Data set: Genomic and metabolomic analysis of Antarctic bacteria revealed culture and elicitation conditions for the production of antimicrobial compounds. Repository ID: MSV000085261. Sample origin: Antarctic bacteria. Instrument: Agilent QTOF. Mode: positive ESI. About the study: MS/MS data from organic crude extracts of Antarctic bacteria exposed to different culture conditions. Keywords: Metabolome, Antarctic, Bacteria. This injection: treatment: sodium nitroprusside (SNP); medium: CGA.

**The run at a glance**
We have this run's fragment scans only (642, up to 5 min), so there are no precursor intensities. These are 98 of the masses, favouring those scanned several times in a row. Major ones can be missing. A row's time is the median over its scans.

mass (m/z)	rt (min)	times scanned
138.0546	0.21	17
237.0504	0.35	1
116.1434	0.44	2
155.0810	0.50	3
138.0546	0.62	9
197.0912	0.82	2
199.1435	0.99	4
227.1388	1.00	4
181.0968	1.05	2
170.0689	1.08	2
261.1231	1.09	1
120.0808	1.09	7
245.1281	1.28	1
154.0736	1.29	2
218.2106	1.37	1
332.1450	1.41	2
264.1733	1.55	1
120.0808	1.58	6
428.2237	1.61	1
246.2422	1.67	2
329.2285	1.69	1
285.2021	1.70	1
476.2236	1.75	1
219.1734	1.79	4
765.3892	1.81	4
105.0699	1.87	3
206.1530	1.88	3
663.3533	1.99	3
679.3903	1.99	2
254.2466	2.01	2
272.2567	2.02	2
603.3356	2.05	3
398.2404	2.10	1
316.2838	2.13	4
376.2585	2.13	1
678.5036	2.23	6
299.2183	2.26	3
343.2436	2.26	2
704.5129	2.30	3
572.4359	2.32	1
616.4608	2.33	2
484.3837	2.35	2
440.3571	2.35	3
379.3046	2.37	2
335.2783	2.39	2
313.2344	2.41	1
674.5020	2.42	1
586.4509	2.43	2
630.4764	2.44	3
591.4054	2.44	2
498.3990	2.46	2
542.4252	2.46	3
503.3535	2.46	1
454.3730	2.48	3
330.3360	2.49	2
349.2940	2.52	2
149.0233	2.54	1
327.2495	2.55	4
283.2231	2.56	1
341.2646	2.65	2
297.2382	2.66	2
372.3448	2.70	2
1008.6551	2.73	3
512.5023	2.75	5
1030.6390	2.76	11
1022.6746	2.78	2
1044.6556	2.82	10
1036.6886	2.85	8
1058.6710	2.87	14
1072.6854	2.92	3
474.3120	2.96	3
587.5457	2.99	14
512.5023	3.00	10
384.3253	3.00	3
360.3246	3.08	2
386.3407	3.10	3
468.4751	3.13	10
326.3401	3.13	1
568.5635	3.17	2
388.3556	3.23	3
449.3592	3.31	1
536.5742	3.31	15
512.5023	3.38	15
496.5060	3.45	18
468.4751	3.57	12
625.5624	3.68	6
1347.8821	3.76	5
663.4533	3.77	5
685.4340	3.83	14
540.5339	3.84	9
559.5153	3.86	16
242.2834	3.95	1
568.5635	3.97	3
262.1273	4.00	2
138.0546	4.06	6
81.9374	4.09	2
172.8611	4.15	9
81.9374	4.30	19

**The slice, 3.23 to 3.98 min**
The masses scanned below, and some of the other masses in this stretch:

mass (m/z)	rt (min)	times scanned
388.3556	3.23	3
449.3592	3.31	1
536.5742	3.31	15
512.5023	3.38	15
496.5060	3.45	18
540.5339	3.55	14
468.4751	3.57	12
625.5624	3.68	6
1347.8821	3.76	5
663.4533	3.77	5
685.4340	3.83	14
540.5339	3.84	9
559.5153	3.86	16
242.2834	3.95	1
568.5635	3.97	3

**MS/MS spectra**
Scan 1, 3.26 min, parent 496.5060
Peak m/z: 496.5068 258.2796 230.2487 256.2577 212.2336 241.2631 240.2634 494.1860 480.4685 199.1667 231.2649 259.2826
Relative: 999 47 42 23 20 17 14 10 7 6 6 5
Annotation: Best ion formula, uncertain: C32H66NO2+.

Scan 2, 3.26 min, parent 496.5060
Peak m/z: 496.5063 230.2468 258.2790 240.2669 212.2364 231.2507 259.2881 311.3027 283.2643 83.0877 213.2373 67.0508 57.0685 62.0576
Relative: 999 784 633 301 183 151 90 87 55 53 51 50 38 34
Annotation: Best ion formula, uncertain: C32H66NO2+. (p = 0.51).
Peak assignments:
- 496.5063 C32H66NO2+ (precursor)
- 283.2643 C18H35O2+
- 258.2790 C16H36NO+
- 240.2669 C16H34N+
- 230.2468 C14H32NO+
- 212.2364 C14H30N+
- 57.0685 C4H9+

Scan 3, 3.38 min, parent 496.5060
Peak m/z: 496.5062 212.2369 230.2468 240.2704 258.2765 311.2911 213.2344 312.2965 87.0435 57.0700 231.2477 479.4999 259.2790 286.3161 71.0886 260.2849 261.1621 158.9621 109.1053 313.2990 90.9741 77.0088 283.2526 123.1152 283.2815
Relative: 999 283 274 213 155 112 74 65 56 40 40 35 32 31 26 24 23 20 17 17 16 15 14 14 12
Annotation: Likely formula C32H65NO2 ([M+H]+, ion C32H66NO2+). (p = 0.84).
Peak assignments:
- 496.5062 C32H66NO2+ (precursor)
- 311.2911 C20H39O2+
- 258.2765 C16H36NO+
- 230.2468 C14H32NO+
- 212.2369 C14H30N+
- 123.1152 C9H15+
- 87.0435 C4H7O2+
- 57.0700 C4H9+

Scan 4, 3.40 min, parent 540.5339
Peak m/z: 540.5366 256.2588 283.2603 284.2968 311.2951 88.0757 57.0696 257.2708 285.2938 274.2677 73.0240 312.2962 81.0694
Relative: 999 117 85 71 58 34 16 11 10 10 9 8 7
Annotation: Ion formula C34H70NO3+; adduct and structure open. (p = 0.99).
Peak assignments:
- 540.5366 C34H70NO3+ (precursor)
- 311.2951 C20H39O2+
- 283.2603 C18H35O2+
- 88.0757 C4H10NO+
- 81.0694 C6H9+
- 57.0696 C4H9+

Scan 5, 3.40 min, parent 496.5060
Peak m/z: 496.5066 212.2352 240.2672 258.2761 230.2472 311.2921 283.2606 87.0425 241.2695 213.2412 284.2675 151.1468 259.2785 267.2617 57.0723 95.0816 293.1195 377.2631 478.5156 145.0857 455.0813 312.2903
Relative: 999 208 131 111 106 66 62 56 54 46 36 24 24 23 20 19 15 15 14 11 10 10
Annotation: Likely formula C32H65NO2 ([M+H]+, ion C32H66NO2+). (p = 0.85). Class: Fatty Acyls.
Peak assignments:
- 496.5066 C32H66NO2+ (precursor)
- 312.2903 C19H38NO2+
- 311.2921 C20H39O2+
- 283.2606 C18H35O2+
- 258.2761 C16H36NO+
- 240.2672 C16H34N+
- 230.2472 C14H32NO+
- 212.2352 C14H30N+
- 151.1468 C11H19+
- 87.0425 C4H7O2+

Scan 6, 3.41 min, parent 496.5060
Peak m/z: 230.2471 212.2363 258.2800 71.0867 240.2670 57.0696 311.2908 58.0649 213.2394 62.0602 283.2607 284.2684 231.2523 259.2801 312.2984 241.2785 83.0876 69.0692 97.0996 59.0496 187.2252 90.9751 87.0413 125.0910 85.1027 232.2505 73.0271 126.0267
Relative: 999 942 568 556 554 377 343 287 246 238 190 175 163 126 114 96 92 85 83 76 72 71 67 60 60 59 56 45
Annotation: Best ion formula, uncertain: C32H66NO2+. (p = 0.51).
Peak assignments:
- 311.2908 C20H39O2+
- 283.2607 C18H35O2+
- 258.2800 C16H36NO+
- 240.2670 C16H34N+
- 230.2471 C14H32NO+
- 212.2363 C14H30N+
- 97.0996 C7H13+
- 73.0271 C3H5O2+
- 71.0867 C5H11+
- 69.0692 C5H9+
- 62.0602 C2H8NO+
- 59.0496 C3H7O+
- 58.0649 C3H8N+
- 57.0696 C4H9+

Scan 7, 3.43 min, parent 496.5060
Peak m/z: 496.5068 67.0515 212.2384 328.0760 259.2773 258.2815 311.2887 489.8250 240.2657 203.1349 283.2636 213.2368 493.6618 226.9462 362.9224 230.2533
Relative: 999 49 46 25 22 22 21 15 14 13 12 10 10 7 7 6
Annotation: Best ion formula, uncertain: C32H66NO2+. A better scan would help confirm this.

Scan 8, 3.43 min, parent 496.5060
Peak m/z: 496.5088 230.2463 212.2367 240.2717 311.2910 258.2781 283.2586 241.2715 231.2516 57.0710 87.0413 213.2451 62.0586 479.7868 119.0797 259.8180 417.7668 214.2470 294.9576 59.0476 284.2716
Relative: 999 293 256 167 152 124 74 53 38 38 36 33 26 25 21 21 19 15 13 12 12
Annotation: Likely formula C32H65NO2 ([M+H]+, ion C32H66NO2+). (p = 0.86). Class: Fatty Acyls.
Peak assignments:
- 496.5088 C32H66NO2+ (precursor)
- 311.2910 C20H39O2+
- 258.2781 C16H36NO+
- 230.2463 C14H32NO+
- 212.2367 C14H30N+
- 62.0586 C2H8NO+
- 59.0476 C3H7O+
- 57.0710 C4H9+

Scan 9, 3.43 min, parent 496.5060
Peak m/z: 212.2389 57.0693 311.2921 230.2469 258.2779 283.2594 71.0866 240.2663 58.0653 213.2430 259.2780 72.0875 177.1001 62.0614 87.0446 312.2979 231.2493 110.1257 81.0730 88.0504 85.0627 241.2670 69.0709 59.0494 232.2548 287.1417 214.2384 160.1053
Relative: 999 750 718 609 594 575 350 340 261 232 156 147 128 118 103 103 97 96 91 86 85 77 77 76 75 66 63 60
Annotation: Likely formula C32H65NO2 ([M+H]+, ion C32H66NO2+). (p = 0.83). Class: Fatty Acyls.
Peak assignments:
- 311.2921 C20H39O2+
- 283.2594 C18H35O2+
- 258.2779 C16H36NO+
- 240.2663 C16H34N+
- 230.2469 C14H32NO+
- 87.0446 C4H7O2+
- 71.0866 C5H11+
- 69.0709 C5H9+
- 62.0614 C2H8NO+
- 59.0494 C3H7O+
- 58.0653 C3H8N+
- 57.0693 C4H9+

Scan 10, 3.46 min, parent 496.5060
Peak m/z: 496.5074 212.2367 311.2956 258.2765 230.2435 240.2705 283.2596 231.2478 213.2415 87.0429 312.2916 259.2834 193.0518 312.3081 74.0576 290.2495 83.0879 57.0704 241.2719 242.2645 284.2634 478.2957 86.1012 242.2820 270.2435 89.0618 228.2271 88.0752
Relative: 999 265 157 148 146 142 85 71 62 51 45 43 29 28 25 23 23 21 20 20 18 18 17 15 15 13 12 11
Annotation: Likely formula C32H65NO2 ([M+H]+, ion C32H66NO2+). (p = 0.85). Class: Fatty Acyls.
Peak assignments:
- 496.5074 C32H66NO2+ (precursor)
- 312.2916 C19H38NO2+
- 311.2956 C20H39O2+
- 283.2596 C18H35O2+
- 270.2435 C16H32NO2+
- 258.2765 C16H36NO+
- 242.2820 C16H36N+
- 212.2367 C14H30N+
- 88.0752 C4H10NO+
- 87.0429 C4H7O2+
- 57.0704 C4H9+

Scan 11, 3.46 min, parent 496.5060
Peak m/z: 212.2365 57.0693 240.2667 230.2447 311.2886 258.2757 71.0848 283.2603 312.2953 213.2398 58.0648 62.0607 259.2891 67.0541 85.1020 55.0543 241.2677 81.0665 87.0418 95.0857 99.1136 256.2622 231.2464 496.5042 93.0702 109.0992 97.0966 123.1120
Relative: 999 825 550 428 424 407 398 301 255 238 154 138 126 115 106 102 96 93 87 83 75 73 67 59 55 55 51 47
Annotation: Best ion formula, uncertain: C32H66NO2+. (p = 0.64).
Peak assignments:
- 496.5042 C32H66NO2+ (precursor)
- 283.2603 C18H35O2+
- 258.2757 C16H36NO+
- 256.2622 C16H34NO+
- 240.2667 C16H34N+
- 212.2365 C14H30N+
- 109.0992 C8H13+
- 95.0857 C7H11+
- 93.0702 C7H9+
- 85.1020 C6H13+
- 71.0848 C5H11+
- 67.0541 C5H7+
- 62.0607 C2H8NO+
- 58.0648 C3H8N+
- 57.0693 C4H9+
- 55.0543 C4H7+

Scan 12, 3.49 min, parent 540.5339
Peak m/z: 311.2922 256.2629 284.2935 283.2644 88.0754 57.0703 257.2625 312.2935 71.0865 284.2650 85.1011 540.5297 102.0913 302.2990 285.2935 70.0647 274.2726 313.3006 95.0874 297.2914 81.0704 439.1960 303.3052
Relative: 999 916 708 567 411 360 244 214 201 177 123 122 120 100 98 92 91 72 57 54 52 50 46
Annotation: Ion formula C34H70NO3+; adduct and structure open. (p = 0.99).
Peak assignments:
- 540.5297 C34H70NO3+ (precursor)
- 311.2922 C20H39O2+
- 284.2935 C18H38NO+
- 283.2644 C18H35O2+
- 274.2726 C16H36NO2+
- 256.2629 C16H34NO+
- 102.0913 C5H12NO+
- 88.0754 C4H10NO+
- 85.1011 C6H13+
- 81.0704 C6H9+
- 71.0865 C5H11+
- 70.0647 C4H8N+
- 57.0703 C4H9+

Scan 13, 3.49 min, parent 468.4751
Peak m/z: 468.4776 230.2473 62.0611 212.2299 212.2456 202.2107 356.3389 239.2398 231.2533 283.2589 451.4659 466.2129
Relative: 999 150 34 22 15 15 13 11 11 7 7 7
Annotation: Likely formula C30H61NO2 ([M+H]+, ion C30H62NO2+). (p = 0.89). Class: Fatty Acyls. A better scan would help confirm this.
Peak assignments:
- 468.4776 C30H62NO2+ (precursor)
- 230.2473 C14H32NO+
- 62.0611 C2H8NO+

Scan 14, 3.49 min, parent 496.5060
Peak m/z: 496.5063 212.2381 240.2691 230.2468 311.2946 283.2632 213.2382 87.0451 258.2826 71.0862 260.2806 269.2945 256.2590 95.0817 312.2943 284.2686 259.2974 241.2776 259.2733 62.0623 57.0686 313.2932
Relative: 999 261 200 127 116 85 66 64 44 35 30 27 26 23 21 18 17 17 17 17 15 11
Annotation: Likely formula C32H65NO2 ([M+H]+, ion C32H66NO2+). (p = 0.85).
Peak assignments:
- 496.5063 C32H66NO2+ (precursor)
- 311.2946 C20H39O2+
- 283.2632 C18H35O2+
- 240.2691 C16H34N+
- 230.2468 C14H32NO+
- 212.2381 C14H30N+
- 87.0451 C4H7O2+
- 71.0862 C5H11+
- 57.0686 C4H9+

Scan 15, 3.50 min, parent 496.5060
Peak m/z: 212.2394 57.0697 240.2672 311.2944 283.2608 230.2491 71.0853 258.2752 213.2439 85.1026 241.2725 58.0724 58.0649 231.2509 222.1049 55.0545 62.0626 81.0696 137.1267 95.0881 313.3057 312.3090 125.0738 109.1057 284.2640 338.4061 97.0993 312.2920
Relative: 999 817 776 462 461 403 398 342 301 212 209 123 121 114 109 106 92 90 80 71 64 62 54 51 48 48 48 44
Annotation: Likely formula C32H65NO2 ([M+H]+, ion C32H66NO2+). A better scan would help confirm this. (p = 0.81).
Peak assignments:
- 311.2944 C20H39O2+
- 283.2608 C18H35O2+
- 240.2672 C16H34N+
- 230.2491 C14H32NO+
- 97.0993 C7H13+
- 81.0696 C6H9+
- 71.0853 C5H11+
- 58.0649 C3H8N+
- 57.0697 C4H9+
- 55.0545 C4H7+

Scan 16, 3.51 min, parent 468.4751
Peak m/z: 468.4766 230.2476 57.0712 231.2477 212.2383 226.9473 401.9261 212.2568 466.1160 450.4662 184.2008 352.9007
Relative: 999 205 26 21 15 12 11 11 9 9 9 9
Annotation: Likely formula C30H61NO2 ([M+H]+, ion C30H62NO2+). (p = 0.91). Class: Fatty Acyls. A better scan would help confirm this.
Peak assignments:
- 468.4766 C30H62NO2+ (precursor)
- 450.4662 C30H60NO+ loss of H2O
- 230.2476 C14H32NO+
- 212.2383 C14H30N+
- 57.0712 C4H9+

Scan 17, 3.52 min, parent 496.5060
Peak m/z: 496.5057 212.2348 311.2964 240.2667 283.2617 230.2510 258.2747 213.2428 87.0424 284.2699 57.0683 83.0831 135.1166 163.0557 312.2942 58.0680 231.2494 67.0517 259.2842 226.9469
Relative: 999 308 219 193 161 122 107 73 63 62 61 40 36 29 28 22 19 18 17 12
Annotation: Likely formula C32H65NO2 ([M+H]+, ion C32H66NO2+). (p = 0.86). Class: Fatty Acyls.
Peak assignments:
- 496.5057 C32H66NO2+ (precursor)
- 311.2964 C20H39O2+
- 283.2617 C18H35O2+
- 240.2667 C16H34N+
- 212.2348 C14H30N+
- 135.1166 C10H15+
- 87.0424 C4H7O2+
- 57.0683 C4H9+

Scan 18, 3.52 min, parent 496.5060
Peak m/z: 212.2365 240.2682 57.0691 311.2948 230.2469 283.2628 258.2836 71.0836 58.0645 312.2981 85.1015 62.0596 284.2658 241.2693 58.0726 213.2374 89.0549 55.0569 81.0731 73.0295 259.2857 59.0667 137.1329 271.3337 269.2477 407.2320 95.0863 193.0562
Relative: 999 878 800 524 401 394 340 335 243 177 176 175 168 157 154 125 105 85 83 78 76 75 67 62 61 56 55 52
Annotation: Likely formula C32H65NO2 ([M+H]+, ion C32H66NO2+). (p = 0.81). Class: Fatty Acyls. A better scan would help confirm this.
Peak assignments:
- 311.2948 C20H39O2+
- 283.2628 C18H35O2+
- 269.2477 C17H33O2+
- 240.2682 C16H34N+
- 230.2469 C14H32NO+
- 212.2365 C14H30N+
- 137.1329 C10H17+
- 95.0863 C7H11+
- 85.1015 C6H13+
- 73.0295 C3H5O2+
- 62.0596 C2H8NO+
- 58.0645 C3H8N+
- 57.0691 C4H9+

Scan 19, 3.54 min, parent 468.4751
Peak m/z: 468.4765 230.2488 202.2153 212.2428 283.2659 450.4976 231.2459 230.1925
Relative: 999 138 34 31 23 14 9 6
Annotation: Likely formula C30H61NO2 ([M+H]+, ion C30H62NO2+). (p = 0.87). Class: Fatty Acyls. A better scan would help confirm this.
Peak assignments:
- 468.4765 C30H62NO2+ (precursor)
- 230.2488 C14H32NO+
- 202.2153 C12H28NO+

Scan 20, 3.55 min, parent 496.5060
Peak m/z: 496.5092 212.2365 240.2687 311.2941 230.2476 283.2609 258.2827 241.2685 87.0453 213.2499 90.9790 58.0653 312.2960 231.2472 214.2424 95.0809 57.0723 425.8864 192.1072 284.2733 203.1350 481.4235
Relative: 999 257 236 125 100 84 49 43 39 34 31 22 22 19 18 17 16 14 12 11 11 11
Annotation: Likely formula C32H65NO2 ([M+H]+, ion C32H66NO2+). (p = 0.85). Class: Fatty Acyls.
Peak assignments:
- 496.5092 C32H66NO2+ (precursor)
- 311.2941 C20H39O2+
- 283.2609 C18H35O2+
- 240.2687 C16H34N+
- 230.2476 C14H32NO+
- 212.2365 C14H30N+
- 87.0453 C4H7O2+
- 58.0653 C3H8N+

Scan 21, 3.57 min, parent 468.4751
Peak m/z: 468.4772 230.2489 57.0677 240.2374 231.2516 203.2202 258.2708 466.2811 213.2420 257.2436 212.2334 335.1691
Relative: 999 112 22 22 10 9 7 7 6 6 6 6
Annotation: Likely formula C30H61NO2 ([M+H]+, ion C30H62NO2+). A better scan would help confirm this. (p = 0.91).
Peak assignments:
- 468.4772 C30H62NO2+ (precursor)
- 230.2489 C14H32NO+

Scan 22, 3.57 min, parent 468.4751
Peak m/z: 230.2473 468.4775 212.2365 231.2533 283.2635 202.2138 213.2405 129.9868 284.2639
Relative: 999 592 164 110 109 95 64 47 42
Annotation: Likely formula C30H61NO2 ([M+H]+, ion C30H62NO2+). (p = 0.91). Class: Fatty Acyls. A better scan would help confirm this.
Peak assignments:
- 468.4775 C30H62NO2+ (precursor)
- 283.2635 C18H35O2+
- 230.2473 C14H32NO+
- 212.2365 C14H30N+

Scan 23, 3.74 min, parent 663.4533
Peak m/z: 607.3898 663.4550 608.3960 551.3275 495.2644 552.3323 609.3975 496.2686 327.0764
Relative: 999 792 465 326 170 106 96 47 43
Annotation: C42H63O4P, [M+H]+: Tris(2,4-di-tert-butylphenyl)phosphate or an isomer (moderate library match). CC(C)(C)c1ccc(OP(=O)(Oc2ccc(C(C)(C)C)cc2C(C)(C)C)Oc2ccc(C(C)(C)C)cc2C(C)(C)C)c(C(C)(C)C)c1. Class: Organic phosphoric acids and derivatives.
Peak assignments:
- 663.4550 C42H64O4P+ (precursor)
- 607.3898 C38H56O4P+ loss of C4H8
- 551.3275 C34H48O4P+
- 495.2644 C30H40O4P+

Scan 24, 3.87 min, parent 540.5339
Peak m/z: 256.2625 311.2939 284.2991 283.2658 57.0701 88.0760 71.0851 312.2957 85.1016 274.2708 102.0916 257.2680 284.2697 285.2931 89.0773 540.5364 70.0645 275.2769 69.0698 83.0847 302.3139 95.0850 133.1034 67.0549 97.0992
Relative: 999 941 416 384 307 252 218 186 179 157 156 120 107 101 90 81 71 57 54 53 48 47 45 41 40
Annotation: Ion formula C34H70NO3+; adduct and structure open. (p = 0.99).
Peak assignments:
- 540.5364 C34H70NO3+ (precursor)
- 311.2939 C20H39O2+
- 274.2708 C16H36NO2+
- 256.2625 C16H34NO+
- 102.0916 C5H12NO+
- 95.0850 C7H11+
- 88.0760 C4H10NO+
- 85.1016 C6H13+
- 83.0847 C6H11+
- 71.0851 C5H11+
- 70.0645 C4H8N+
- 69.0698 C5H9+
- 67.0549 C5H7+
- 57.0701 C4H9+

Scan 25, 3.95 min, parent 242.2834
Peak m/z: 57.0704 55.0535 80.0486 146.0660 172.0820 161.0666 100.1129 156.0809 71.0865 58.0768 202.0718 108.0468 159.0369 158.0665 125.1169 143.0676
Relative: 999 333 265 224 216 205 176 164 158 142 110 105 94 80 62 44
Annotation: Ion formula C16H36N+; adduct and structure open. (p = 0.97). Class: Organonitrogen compounds.
Peak assignments:
- 100.1129 C6H14N+
- 71.0865 C5H11+
- 57.0704 C4H9+
- 55.0535 C4H7+

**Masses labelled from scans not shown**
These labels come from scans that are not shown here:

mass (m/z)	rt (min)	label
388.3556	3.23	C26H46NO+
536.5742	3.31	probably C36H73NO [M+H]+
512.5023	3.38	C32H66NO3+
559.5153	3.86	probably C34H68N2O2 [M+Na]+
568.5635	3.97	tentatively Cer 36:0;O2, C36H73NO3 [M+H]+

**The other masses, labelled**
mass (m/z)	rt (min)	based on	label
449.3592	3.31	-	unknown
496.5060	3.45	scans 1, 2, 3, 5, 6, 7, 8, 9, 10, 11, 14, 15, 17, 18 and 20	probably C32H65NO2 [M+H]+
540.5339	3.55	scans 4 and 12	C34H70NO3+
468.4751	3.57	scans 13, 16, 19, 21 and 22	probably C30H61NO2 [M+H]+
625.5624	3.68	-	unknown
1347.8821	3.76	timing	probably [2M+Na]+ of the molecule that gives 663.4533 (tentatively Tris(2,4-di-tert-butylphenyl)phosphate or an isomer), usually a lab contaminant
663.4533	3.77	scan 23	tentatively Tris(2,4-di-tert-butylphenyl)phosphate or an isomer, C42H63O4P [M+H]+, usually a lab contaminant
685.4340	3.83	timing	probably [M+Na]+ of the molecule that gives 663.4533 (tentatively Tris(2,4-di-tert-butylphenyl)phosphate or an isomer), usually a lab contaminant
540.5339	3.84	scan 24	C34H70NO3+
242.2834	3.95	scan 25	C16H36N+

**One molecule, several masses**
- At 3.77 min, 3 masses probably come from one molecule, tentatively Tris(2,4-di-tert-butylphenyl)phosphate or an isomer (C42H63O4P), usually a lab contaminant: 663.4533 [M+H]+, 685.4340 [M+Na]+ and 1347.8821 [2M+Na]+.